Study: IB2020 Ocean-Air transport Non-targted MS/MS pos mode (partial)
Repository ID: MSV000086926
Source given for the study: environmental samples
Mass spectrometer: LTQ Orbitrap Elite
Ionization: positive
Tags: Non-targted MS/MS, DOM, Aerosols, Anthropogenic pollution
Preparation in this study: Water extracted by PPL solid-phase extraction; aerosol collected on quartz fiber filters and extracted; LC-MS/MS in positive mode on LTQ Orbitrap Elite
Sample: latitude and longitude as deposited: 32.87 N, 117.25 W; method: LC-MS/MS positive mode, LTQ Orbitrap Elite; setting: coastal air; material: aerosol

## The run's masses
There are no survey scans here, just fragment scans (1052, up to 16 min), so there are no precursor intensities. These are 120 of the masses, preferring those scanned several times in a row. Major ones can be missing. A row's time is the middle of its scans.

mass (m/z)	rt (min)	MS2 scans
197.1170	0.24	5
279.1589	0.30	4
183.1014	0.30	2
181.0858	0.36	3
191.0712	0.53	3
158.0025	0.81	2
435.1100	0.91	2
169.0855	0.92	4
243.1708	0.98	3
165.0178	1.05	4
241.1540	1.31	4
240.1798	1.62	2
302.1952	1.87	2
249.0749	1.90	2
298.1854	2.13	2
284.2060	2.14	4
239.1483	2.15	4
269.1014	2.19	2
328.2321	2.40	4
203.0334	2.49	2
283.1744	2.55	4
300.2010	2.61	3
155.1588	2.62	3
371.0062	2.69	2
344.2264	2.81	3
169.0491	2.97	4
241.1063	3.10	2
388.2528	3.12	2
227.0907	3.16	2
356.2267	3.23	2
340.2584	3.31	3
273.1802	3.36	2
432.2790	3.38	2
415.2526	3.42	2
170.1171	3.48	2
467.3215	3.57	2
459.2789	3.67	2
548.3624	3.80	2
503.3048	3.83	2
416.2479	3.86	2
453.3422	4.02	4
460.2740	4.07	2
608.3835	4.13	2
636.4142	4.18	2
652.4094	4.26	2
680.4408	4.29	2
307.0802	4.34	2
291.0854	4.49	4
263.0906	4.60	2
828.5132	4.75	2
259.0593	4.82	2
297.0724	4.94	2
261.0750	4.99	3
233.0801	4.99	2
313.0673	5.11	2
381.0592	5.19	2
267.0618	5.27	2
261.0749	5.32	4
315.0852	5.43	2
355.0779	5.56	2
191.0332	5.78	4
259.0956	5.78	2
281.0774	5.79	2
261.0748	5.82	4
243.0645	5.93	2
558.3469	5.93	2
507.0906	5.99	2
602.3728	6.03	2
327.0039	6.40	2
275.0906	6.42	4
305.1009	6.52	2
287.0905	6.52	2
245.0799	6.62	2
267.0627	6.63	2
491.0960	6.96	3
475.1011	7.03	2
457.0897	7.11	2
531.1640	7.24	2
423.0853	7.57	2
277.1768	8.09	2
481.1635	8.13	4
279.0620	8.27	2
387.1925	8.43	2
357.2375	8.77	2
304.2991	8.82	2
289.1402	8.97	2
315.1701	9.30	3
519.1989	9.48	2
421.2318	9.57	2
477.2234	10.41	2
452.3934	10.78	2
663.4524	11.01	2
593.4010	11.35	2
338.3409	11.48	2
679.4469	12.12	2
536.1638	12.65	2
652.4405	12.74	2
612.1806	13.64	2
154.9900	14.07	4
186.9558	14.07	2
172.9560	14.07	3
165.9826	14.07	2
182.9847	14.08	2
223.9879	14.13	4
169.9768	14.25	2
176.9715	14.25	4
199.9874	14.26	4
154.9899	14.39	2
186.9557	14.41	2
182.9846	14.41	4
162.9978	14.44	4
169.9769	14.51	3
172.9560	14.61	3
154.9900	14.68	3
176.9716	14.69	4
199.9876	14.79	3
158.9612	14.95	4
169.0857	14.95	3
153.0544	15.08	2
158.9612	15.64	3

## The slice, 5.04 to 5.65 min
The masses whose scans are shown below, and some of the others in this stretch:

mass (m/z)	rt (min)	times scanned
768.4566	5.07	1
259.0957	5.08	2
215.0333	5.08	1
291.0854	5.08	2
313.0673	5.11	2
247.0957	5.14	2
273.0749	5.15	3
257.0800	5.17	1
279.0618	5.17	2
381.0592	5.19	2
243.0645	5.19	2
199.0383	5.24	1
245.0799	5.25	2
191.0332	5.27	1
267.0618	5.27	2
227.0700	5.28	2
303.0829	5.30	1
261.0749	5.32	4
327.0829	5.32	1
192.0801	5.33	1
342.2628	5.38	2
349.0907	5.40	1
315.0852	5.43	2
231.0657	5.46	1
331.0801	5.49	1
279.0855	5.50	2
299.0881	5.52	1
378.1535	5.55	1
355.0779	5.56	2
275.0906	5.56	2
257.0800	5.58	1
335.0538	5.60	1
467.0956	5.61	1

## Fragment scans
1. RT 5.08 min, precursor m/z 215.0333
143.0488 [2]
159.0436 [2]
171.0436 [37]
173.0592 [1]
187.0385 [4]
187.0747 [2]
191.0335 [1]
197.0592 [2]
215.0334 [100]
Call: The ion is C12H7O4+. Confidence 0.99.
Peak formulas, by exact mass:
143.0488 C10H7O+ (loss of C2O3)
159.0436 C10H7O2+ (loss of C2O2)
171.0436 C11H7O2+ (loss of CO2)
187.0385 C11H7O3+ (loss of CO)
215.0334 C12H7O4+ (precursor)

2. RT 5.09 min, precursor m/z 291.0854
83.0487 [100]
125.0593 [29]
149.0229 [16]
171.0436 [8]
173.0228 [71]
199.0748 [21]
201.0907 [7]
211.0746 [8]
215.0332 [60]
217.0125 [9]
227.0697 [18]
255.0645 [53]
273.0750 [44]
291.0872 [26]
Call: C15H15O6+; most likely C15H14O6 as [M+H]+. No structure assigned. Confidence 0.95.
Peak formulas, by exact mass:
83.0487 C5H7O+
125.0593 C7H9O2+ (loss of C8H6O4)
149.0229 C8H5O3+ (loss of C7H10O3)
171.0436 C11H7O2+ (loss of C4H8O4)
199.0748 C13H11O2+ (loss of C2H4O4)
201.0907 C13H13O2+ (loss of C2H2O4)
211.0746 C14H11O2+ (loss of CH4O4)
215.0332 C12H7O4+ (loss of C3H8O2)
227.0697 C14H11O3+ (loss of CH2O2 + H2O)
255.0645 C15H11O4+ (loss of 2 H2O)
273.0750 C15H13O5+ (loss of H2O)
291.0872 C15H15O6+ (precursor)

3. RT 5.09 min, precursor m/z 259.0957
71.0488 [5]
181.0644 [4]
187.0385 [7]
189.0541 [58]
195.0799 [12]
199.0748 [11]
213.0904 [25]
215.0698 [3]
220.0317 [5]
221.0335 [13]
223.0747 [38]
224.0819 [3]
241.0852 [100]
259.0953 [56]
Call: C15H15O4+; most likely C15H14O4 as [M+H]+. No structure assigned. Confidence 0.96.
Peak formulas, by exact mass:
71.0488 C4H7O+ (loss of C11H8O3)
187.0385 C11H7O3+ (loss of C4H8O)
189.0541 C11H9O3+ (loss of C4H6O)
195.0799 C14H11O+ (loss of CH2O2 + H2O)
199.0748 C13H11O2+ (loss of C2H4O2)
213.0904 C14H13O2+ (loss of CH2O2)
223.0747 C15H11O2+ (loss of 2 H2O)
241.0852 C15H13O3+ (loss of H2O)
259.0953 C15H15O4+ (precursor)

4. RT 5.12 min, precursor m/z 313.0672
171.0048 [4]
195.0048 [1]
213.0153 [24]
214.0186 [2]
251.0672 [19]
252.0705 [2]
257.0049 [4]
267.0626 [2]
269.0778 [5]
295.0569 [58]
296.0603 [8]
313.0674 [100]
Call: Comes out with scan 2, and the two masses fit one molecule, C15H14O6, as [M+H]+ there and [M+Na]+ here. The ion is then C15H14NaO6+.
Peak formulas, by exact mass:
213.0153 C10H6NaO4+ (loss of C5H8O2)
251.0672 C14H12NaO3+ (loss of CH2O3)
257.0049 C11H6NaO6+ (loss of C4H8)
269.0778 C14H14NaO4+ (loss of CO2)
295.0569 C15H12NaO5+ (loss of H2O)
313.0674 C15H14NaO6+ (precursor)

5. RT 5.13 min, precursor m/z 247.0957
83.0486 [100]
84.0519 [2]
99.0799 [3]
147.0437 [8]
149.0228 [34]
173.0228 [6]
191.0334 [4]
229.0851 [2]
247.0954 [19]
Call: The ion is C14H15O4+. Confidence 1.00.
Peak formulas, by exact mass:
83.0486 C5H7O+ (loss of C9H8O3)
147.0437 C9H7O2+ (loss of C5H8O2)
149.0228 C8H5O3+ (loss of C6H10O)
247.0954 C14H15O4+ (precursor)

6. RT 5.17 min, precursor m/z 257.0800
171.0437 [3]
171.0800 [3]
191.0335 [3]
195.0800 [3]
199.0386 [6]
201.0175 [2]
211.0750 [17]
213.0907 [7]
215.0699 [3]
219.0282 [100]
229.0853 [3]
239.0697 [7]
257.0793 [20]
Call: Ion formula probably C15H13O4+. Much of the strong signal is not assigned to this ion.

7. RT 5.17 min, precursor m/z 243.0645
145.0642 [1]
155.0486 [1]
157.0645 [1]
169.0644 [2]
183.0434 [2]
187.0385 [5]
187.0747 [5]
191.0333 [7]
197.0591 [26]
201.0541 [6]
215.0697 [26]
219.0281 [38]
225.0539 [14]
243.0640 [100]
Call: The ion is C14H11O4+. Confidence 1.00.
Peak formulas, by exact mass:
169.0644 C12H9O+ (loss of C2H2O3)
183.0434 C12H7O2+ (loss of C2H4O2)
187.0385 C11H7O3+ (loss of C3H4O)
187.0747 C12H11O2+ (loss of C2O2)
191.0333 C10H7O4+ (loss of C4H4)
197.0591 C13H9O2+ (loss of CH2O2)
201.0541 C12H9O3+ (loss of C2H2O)
215.0697 C13H11O3+ (loss of CO)
225.0539 C14H9O3+ (loss of H2O)
243.0640 C14H11O4+ (precursor)

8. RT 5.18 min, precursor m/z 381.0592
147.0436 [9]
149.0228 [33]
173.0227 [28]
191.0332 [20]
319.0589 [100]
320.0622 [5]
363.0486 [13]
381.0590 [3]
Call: The ion is C20H13O8+. Confidence 0.97.
Peak formulas, by exact mass:
147.0436 C9H7O2+
149.0228 C8H5O3+
191.0332 C10H7O4+ (loss of C10H6O4)
319.0589 C19H11O5+ (loss of CH2O3)
363.0486 C20H11O7+ (loss of H2O)
381.0590 C20H13O8+ (precursor)

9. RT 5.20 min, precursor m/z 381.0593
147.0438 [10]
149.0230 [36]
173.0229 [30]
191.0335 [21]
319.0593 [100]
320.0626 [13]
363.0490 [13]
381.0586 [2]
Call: The ion is C20H13O8+. Confidence 0.97.
Peak formulas, by exact mass:
147.0438 C9H7O2+
149.0230 C8H5O3+
191.0335 C10H7O4+ (loss of C10H6O4)
319.0593 C19H11O5+ (loss of CH2O3)
363.0490 C20H11O7+ (loss of H2O)
381.0586 C20H13O8+ (precursor)

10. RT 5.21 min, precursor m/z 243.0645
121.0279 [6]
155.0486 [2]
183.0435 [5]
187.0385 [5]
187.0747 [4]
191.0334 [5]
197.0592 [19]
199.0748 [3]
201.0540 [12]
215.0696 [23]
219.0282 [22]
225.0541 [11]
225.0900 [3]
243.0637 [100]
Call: The ion is C14H11O4+. Confidence 1.00.
Peak formulas, by exact mass:
121.0279 C7H5O2+ (loss of C7H6O2)
155.0486 C11H7O+ (loss of C3H4O3)
183.0435 C12H7O2+ (loss of C2H4O2)
187.0385 C11H7O3+ (loss of C3H4O)
187.0747 C12H11O2+ (loss of C2O2)
191.0334 C10H7O4+ (loss of C4H4)
197.0592 C13H9O2+ (loss of CH2O2)
199.0748 C13H11O2+ (loss of CO2)
201.0540 C12H9O3+ (loss of C2H2O)
215.0696 C13H11O3+ (loss of CO)
225.0541 C14H9O3+ (loss of H2O)
243.0637 C14H11O4+ (precursor)

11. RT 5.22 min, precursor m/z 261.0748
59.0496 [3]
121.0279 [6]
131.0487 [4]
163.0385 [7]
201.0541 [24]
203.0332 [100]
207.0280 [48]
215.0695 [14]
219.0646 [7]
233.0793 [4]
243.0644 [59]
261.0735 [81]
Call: The ion is C14H13O5+. Confidence 1.00.
Peak formulas, by exact mass:
121.0279 C7H5O2+ (loss of C7H8O3)
163.0385 C9H7O3+ (loss of C5H6O2)
201.0541 C12H9O3+ (loss of C2H4O2)
203.0332 C11H7O4+ (loss of C3H6O)
207.0280 C10H7O5+ (loss of C4H6)
215.0695 C13H11O3+ (loss of CH2O2)
219.0646 C12H11O4+ (loss of C2H2O)
243.0644 C14H11O4+ (loss of H2O)
261.0735 C14H13O5+ (precursor)

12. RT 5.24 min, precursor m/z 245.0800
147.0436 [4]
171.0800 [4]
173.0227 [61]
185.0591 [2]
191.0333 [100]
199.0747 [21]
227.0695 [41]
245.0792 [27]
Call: The ion is C14H13O4+. Confidence 1.00.
Peak formulas, by exact mass:
147.0436 C9H7O2+ (loss of C5H6O2)
191.0333 C10H7O4+ (loss of C4H6)
199.0747 C13H11O2+ (loss of CH2O2)
227.0695 C14H11O3+ (loss of H2O)
245.0792 C14H13O4+ (precursor)

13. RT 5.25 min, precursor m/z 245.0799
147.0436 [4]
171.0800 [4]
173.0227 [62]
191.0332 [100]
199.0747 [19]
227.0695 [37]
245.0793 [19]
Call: The ion is C14H13O4+. Confidence 1.00.
Peak formulas, by exact mass:
147.0436 C9H7O2+ (loss of C5H6O2)
191.0332 C10H7O4+ (loss of C4H6)
199.0747 C13H11O2+ (loss of CH2O2)
227.0695 C14H11O3+ (loss of H2O)
245.0793 C14H13O4+ (precursor)

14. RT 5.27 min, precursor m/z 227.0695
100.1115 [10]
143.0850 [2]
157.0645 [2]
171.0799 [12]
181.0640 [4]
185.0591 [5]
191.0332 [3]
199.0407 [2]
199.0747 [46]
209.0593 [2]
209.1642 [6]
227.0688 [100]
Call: The ion is C14H11O3+. Confidence 1.00.
Peak formulas, by exact mass:
171.0799 C12H11O+ (loss of C2O2)
181.0640 C13H9O+ (loss of CH2O2)
185.0591 C12H9O2+ (loss of C2H2O)
199.0747 C13H11O2+ (loss of CO)
209.0593 C14H9O2+ (loss of H2O)
227.0688 C14H11O3+ (precursor)

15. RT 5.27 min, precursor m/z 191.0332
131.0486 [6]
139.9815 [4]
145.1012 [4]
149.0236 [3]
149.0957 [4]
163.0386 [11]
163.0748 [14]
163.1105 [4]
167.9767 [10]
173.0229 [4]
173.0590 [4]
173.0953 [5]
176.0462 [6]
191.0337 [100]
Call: C10H7O4+; most likely C10H6O4 as [M+H]+. No structure assigned.

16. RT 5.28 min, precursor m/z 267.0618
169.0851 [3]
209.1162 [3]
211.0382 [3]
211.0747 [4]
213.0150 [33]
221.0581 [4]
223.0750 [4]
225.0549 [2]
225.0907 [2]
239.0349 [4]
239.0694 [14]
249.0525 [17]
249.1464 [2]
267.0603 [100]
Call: The ion is C14H12NaO4+. Another ion of the same compound would help confirm this.

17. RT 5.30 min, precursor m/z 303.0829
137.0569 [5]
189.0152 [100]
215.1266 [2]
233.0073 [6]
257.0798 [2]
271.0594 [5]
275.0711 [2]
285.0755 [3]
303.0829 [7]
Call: C14H16NaO6+; most likely C14H16O6 as [M+Na]+. No structure assigned. Another ion of the same compound would help confirm this. Confidence 0.74.
Peak formulas, by exact mass:
137.0569 C6H10NaO2+ (loss of C8H6O4)
189.0152 C8H6NaO4+ (loss of C6H10O2)
303.0829 C14H16NaO6+ (precursor)

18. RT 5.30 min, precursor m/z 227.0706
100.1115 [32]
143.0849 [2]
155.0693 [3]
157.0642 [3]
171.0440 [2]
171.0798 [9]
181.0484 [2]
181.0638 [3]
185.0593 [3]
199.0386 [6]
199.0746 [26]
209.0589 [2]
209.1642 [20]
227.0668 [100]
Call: Mass differences fit CO to 199.0746, C2H4 to 199.0386, C2H2O to 185.0593. No formula scored well. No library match.

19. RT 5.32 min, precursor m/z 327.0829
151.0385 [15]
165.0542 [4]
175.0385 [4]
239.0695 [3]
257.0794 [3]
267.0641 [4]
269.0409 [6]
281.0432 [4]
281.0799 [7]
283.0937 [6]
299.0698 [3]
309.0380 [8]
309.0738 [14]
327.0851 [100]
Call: Mass differences fit CO2 to 283.0937. No formula scored well. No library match.

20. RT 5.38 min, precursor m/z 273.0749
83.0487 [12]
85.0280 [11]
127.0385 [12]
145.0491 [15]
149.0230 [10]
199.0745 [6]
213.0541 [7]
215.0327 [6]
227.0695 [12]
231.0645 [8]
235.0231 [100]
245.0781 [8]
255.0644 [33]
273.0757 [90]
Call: C15H13O5+; most likely C15H12O5 as [M+H]+. No structure assigned.

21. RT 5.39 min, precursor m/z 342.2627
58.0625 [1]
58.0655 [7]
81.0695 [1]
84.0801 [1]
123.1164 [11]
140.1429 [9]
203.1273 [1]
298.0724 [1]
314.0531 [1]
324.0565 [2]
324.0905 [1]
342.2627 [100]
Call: The ion is C19H36NO4+. Confidence 1.00. Class: Fatty Acyls.
Peak formulas, by exact mass:
58.0655 C3H8N+
81.0695 C6H9+
84.0801 C5H10N+
123.1164 C9H15+
140.1429 C9H18N+
203.1273 C10H19O4+ (loss of C9H17N)
342.2627 C19H36NO4+ (precursor)

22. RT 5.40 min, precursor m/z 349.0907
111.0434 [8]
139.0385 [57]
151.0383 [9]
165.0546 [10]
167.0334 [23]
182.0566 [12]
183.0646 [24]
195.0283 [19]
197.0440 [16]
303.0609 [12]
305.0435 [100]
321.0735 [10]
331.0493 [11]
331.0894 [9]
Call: Fragments with one fitting formula: 139.0385 C7H7O3+, 111.0434 C6H7O2+. No formula scored well. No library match.

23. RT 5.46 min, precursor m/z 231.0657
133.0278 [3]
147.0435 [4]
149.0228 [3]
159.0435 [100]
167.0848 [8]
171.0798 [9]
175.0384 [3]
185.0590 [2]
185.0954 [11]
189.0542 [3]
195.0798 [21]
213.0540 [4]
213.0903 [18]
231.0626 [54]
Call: Likely calcium adduct ion: CaC10H16O2Na+. Confidence 0.72.

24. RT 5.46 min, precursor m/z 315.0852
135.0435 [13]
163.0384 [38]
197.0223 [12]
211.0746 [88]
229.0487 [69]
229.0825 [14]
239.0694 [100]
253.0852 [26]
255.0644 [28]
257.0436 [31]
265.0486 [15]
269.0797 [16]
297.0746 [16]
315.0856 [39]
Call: The ion is C17H15O6+. Confidence 1.00.
Peak formulas, by exact mass:
135.0435 C8H7O2+ (loss of C9H8O4)
163.0384 C9H7O3+ (loss of C8H8O3)
211.0746 C14H11O2+ (loss of C3H4O4)
229.0487 C13H9O4+ (loss of C4H6O2)
239.0694 C15H11O3+ (loss of C2H4O3)
253.0852 C16H13O3+ (loss of CH2O3)
255.0644 C15H11O4+ (loss of C2H4O2)
257.0436 C14H9O5+ (loss of C3H6O)
265.0486 C16H9O4+
269.0797 C16H13O4+ (loss of CH2O2)
297.0746 C17H13O5+ (loss of H2O)
315.0856 C17H15O6+ (precursor)

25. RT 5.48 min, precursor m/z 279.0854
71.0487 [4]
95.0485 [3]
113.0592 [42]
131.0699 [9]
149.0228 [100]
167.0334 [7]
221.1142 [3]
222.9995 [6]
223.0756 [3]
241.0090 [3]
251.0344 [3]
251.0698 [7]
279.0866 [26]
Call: The ion is C14H15O6+. Confidence 0.99.
Peak formulas, by exact mass:
71.0487 C4H7O+
113.0592 C6H9O2+ (loss of C8H6O4)
131.0699 C6H11O3+ (loss of C8H4O3)
149.0228 C8H5O3+ (loss of C6H10O3)
167.0334 C8H7O4+ (loss of C6H8O2)
279.0866 C14H15O6+ (precursor)

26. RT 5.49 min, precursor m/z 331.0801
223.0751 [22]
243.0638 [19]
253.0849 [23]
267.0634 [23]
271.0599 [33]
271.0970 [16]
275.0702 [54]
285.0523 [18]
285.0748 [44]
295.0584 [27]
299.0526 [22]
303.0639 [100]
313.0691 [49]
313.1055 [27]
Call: The ion is C17H15O7+. Confidence 0.98.
Peak formulas, by exact mass:
223.0751 C15H11O2+ (loss of C2H4O5)
243.0638 C14H11O4+ (loss of C3H4O3)
253.0849 C16H13O3+ (loss of CH2O4)
267.0634 C16H11O4+ (loss of CH2O2 + H2O)
271.0599 C15H11O5+ (loss of C2H4O2)
285.0748 C16H13O5+ (loss of CH2O2)
295.0584 C17H11O5+ (loss of 2 H2O)
313.0691 C17H13O6+ (loss of H2O)

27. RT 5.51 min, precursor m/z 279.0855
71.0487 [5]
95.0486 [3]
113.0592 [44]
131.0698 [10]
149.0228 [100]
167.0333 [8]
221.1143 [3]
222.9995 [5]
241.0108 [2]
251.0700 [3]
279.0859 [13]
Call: The ion is C14H15O6+. Confidence 0.99.
Peak formulas, by exact mass:
71.0487 C4H7O+
113.0592 C6H9O2+ (loss of C8H6O4)
131.0698 C6H11O3+ (loss of C8H4O3)
149.0228 C8H5O3+ (loss of C6H10O3)
167.0333 C8H7O4+ (loss of C6H8O2)
279.0859 C14H15O6+ (precursor)

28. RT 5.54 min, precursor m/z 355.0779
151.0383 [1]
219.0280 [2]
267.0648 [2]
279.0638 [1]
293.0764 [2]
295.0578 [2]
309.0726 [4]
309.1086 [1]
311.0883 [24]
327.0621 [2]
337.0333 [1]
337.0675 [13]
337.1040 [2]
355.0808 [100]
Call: Mass differences fit H2O to 337.0675, CO2 to 311.0883, CH2O2 to 309.0726. Candidate ion formulas, none certain: C17H16NaO7+, score 0.84. If right, neutral C17H16O7, [M+Na]+. Under C17H16NaO7+: fragment formulas: 337.0675 C17H14NaO6+, 311.0883 C16H16NaO5+, 309.0726 C16H14NaO5+, 293.0764 C16H14NaO4+, 279.0638 C17H11O4+, 267.0648 C16H11O4+, 219.0280 C11H7O5+, 151.0383 C8H7O3+. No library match.

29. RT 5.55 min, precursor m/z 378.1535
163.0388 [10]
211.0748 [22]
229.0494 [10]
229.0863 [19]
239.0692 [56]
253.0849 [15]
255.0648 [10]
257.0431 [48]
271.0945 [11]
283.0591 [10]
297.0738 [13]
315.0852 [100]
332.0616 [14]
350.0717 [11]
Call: Ion formula probably C19H24NO7+. Confidence 0.89.
Peak formulas, by exact mass:
163.0388 C9H7O3+
211.0748 C14H11O2+ (loss of C5H13NO5)
229.0494 C13H9O4+ (loss of C6H15NO3)
253.0849 C16H13O3+
271.0945 C16H15O4+ (loss of C3H9NO3)
283.0591 C16H11O5+
297.0738 C17H13O5+
315.0852 C17H15O6+

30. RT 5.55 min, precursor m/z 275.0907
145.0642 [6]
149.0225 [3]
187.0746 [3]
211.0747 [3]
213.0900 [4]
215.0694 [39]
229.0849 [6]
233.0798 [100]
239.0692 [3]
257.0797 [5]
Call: The ion is C15H15O5+. Confidence 1.00.
Peak formulas, by exact mass:
145.0642 C10H9O+ (loss of C5H6O4)
215.0694 C13H11O3+ (loss of C2H4O2)
229.0849 C14H13O3+ (loss of CH2O2)
233.0798 C13H13O4+ (loss of C2H2O)
257.0797 C15H13O4+ (loss of H2O)

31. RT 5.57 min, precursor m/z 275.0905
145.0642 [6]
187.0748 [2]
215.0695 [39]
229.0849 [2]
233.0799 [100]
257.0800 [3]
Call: The ion is C15H15O5+. Confidence 1.00.
Peak formulas, by exact mass:
145.0642 C10H9O+ (loss of C5H6O4)
215.0695 C13H11O3+ (loss of C2H4O2)
233.0799 C13H13O4+ (loss of C2H2O)

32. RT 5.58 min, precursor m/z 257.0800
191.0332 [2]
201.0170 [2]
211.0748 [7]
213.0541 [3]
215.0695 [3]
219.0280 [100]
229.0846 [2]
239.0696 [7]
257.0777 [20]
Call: Ion formula probably C15H13O4+. Much of the strong signal is not assigned to this ion.

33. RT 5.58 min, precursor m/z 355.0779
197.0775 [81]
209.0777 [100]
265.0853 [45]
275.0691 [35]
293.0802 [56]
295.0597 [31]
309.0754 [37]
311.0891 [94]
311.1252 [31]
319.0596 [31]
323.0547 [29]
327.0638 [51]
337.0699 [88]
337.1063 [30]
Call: Ion formula probably C17H16NaO7+.

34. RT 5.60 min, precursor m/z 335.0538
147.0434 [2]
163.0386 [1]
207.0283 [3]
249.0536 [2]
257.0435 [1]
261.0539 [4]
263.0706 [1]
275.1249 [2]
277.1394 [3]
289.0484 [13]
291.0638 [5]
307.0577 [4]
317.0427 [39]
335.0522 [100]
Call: C19H11O6+; most likely C19H10O6 as [M+H]+. No structure assigned. Confidence 0.73.
Peak formulas, by exact mass:
249.0536 C16H9O3+ (loss of C3H2O3)
261.0539 C17H9O3+ (loss of C2H2O3)
291.0638 C18H11O4+ (loss of CO2)
335.0522 C19H11O6+ (precursor)

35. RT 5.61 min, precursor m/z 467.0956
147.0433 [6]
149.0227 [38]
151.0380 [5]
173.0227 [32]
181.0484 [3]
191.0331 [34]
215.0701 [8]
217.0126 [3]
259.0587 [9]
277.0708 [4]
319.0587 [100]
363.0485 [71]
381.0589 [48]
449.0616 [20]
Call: Ion formula probably C24H19O10+. Confidence 0.67.
Peak formulas, by exact mass:
147.0433 C9H7O2+
149.0227 C8H5O3+
151.0380 C8H7O3+
191.0331 C10H7O4+
215.0701 C13H11O3+
259.0587 C14H11O5+
319.0587 C19H11O5+ (loss of C5H8O5)
363.0485 C20H11O7+ (loss of C4H8O3)
381.0589 C20H13O8+ (loss of C4H6O2)

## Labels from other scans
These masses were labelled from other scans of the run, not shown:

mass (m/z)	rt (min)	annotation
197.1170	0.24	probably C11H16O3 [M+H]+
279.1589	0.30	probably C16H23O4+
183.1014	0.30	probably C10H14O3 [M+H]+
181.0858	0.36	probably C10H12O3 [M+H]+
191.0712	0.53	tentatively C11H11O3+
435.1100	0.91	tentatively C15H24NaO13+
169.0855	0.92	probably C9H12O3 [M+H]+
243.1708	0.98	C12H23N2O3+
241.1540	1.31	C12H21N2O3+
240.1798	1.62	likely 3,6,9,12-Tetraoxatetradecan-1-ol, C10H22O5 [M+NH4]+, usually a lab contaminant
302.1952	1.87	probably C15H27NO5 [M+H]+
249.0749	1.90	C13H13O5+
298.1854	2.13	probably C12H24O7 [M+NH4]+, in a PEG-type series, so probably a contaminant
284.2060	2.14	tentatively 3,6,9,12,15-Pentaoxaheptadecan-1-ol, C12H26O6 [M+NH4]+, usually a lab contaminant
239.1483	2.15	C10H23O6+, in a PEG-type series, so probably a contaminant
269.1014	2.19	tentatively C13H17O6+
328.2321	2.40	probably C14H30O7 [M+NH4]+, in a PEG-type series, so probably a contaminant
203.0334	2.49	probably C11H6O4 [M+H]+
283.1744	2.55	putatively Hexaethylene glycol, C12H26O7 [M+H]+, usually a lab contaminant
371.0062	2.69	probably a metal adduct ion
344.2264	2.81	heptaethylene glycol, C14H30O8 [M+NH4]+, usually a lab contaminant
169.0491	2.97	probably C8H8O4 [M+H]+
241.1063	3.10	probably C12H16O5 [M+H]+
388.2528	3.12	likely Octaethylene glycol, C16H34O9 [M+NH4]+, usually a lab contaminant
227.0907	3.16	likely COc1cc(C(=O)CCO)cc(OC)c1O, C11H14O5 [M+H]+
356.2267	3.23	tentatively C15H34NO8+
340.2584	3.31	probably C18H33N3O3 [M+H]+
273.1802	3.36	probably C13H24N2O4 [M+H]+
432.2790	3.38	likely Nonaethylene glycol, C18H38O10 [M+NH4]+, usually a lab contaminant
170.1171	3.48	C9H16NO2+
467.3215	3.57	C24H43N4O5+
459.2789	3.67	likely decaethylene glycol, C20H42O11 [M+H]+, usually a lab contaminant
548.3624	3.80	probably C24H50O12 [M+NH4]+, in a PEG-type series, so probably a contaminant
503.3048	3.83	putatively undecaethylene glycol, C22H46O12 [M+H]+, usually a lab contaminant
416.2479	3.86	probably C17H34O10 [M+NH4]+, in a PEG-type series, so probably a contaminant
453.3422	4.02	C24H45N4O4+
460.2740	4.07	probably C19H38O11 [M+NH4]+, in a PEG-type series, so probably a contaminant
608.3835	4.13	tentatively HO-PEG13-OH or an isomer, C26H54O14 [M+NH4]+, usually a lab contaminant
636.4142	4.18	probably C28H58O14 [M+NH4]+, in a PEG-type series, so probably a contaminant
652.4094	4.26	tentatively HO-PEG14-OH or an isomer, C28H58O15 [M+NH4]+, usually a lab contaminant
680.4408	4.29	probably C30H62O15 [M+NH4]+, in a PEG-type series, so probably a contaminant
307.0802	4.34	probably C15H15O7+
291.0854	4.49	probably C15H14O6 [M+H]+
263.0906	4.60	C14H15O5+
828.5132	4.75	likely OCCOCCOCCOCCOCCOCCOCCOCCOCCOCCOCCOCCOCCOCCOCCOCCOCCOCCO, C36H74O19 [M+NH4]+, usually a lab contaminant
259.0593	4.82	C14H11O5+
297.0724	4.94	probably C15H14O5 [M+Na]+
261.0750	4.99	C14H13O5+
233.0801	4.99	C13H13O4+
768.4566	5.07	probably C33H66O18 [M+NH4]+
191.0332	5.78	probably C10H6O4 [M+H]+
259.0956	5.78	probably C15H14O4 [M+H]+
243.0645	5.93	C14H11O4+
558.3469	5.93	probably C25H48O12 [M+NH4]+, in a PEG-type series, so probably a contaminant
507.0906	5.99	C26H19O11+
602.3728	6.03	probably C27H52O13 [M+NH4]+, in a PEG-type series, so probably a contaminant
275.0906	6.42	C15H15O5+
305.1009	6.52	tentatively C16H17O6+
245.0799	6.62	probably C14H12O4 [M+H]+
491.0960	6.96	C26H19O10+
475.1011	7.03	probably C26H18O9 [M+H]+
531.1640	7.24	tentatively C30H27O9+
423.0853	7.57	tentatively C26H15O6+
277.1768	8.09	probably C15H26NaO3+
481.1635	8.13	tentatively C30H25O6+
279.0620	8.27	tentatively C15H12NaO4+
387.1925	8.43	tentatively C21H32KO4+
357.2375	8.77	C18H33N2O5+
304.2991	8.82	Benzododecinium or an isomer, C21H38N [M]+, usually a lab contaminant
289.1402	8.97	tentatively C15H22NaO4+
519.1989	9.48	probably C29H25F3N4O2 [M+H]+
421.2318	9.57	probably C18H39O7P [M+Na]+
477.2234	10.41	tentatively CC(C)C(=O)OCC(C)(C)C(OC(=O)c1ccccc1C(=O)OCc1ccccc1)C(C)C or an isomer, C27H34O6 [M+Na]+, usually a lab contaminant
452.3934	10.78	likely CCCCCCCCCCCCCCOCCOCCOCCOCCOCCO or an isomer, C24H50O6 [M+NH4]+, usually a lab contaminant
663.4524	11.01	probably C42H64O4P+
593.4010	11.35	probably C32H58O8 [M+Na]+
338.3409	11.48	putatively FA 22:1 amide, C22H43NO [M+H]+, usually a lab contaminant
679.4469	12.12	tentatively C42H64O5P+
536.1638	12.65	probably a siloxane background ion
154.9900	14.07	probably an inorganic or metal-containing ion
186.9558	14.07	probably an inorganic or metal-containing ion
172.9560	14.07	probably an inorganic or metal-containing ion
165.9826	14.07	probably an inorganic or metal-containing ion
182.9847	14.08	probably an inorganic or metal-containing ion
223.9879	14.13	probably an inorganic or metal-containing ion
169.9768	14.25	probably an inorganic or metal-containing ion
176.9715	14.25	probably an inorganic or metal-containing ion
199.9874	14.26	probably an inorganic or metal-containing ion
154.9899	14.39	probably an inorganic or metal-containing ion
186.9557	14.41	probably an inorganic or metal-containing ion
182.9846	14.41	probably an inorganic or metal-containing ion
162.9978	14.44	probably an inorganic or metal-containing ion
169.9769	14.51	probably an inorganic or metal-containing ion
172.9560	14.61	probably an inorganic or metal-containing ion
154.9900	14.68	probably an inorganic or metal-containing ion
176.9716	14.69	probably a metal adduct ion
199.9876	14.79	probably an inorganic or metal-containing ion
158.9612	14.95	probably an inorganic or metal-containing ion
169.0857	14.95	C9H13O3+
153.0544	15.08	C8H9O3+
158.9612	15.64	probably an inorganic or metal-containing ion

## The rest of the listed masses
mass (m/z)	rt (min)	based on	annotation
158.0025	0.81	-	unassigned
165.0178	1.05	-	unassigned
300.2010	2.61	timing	probably [M+NH4]+ of the molecule that gives 283.1744 (putatively Hexaethylene glycol), usually a lab contaminant
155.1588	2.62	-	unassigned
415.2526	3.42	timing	probably [M+H]+ of the molecule that gives 432.2790 (likely Nonaethylene glycol), usually a lab contaminant
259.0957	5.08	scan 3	probably C15H14O4 [M+H]+
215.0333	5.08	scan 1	C12H7O4+
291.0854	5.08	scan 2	probably C15H14O6 [M+H]+
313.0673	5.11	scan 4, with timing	probably [M+Na]+ of the molecule that gives 291.0854 (C15H14O6)
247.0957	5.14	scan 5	C14H15O4+
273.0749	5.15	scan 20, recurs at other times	probably C15H12O5 [M+H]+ (perhaps background, or a peak's tail)
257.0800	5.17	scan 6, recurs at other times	tentatively C15H13O4+ (the spectrum may be mixed) (perhaps background, or a peak's tail)
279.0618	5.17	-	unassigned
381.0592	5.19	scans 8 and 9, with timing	probably [2M+H]+ of the molecule that gives 191.0332 (C10H6O4)
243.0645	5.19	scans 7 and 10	C14H11O4+
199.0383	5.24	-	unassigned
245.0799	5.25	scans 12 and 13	C14H13O4+
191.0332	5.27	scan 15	probably C10H6O4 [M+H]+
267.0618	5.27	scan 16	probably C14H12NaO4+
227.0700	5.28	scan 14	C14H11O3+
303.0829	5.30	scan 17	probably C14H16O6 [M+Na]+
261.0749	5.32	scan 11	C14H13O5+
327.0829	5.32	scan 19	unassigned
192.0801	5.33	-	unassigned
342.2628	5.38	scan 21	C19H36NO4+
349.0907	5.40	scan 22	unassigned
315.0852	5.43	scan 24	C17H15O6+
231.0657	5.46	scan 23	probably a calcium adduct ion
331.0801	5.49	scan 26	C17H15O7+
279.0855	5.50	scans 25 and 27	C14H15O6+
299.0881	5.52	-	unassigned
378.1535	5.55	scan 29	tentatively C19H24NO7+
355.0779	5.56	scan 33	tentatively C17H16NaO7+
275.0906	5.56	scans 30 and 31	C15H15O5+
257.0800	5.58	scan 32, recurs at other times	tentatively C15H13O4+ (the spectrum may be mixed) (perhaps background, or a peak's tail)
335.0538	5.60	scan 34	probably C19H10O6 [M+H]+
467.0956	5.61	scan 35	tentatively C24H19O10+
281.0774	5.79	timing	probably [M+Na]+ of the molecule that gives 259.0956 (C15H14O4)
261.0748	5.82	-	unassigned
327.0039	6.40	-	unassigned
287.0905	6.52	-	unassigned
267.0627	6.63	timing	probably [M+Na]+ of the molecule that gives 245.0799 (C14H12O4)
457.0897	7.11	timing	probably [M+H-H2O]+ of the molecule that gives 475.1011 (C26H18O9)
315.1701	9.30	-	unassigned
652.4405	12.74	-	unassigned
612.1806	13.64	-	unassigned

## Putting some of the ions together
- At 2.55 min, 2 masses probably come from one molecule, putatively Hexaethylene glycol (C12H26O7), usually a lab contaminant: 283.1744 [M+H]+ and 300.2010 [M+NH4]+.
- At 3.38 min, 2 masses probably come from one molecule, likely Nonaethylene glycol (C18H38O10), usually a lab contaminant: 432.2790 [M+NH4]+ and 415.2526 [M+H]+.
- At 5.08 min, 2 masses probably come from one molecule, C15H14O6: 291.0854 [M+H]+ and 313.0673 [M+Na]+.
- At 5.27 min, 2 masses probably come from one molecule, C10H6O4: 191.0332 [M+H]+ and 381.0592 [2M+H]+.
- At 5.78 min, 2 masses probably come from one molecule, C15H14O4: 259.0956 [M+H]+ and 281.0774 [M+Na]+.
- At 6.62 min, 2 masses probably come from one molecule, C14H12O4: 245.0799 [M+H]+ and 267.0627 [M+Na]+.
- At 7.03 min, 2 masses probably come from one molecule, C26H18O9: 475.1011 [M+H]+ and 457.0897 [M+H-H2O]+.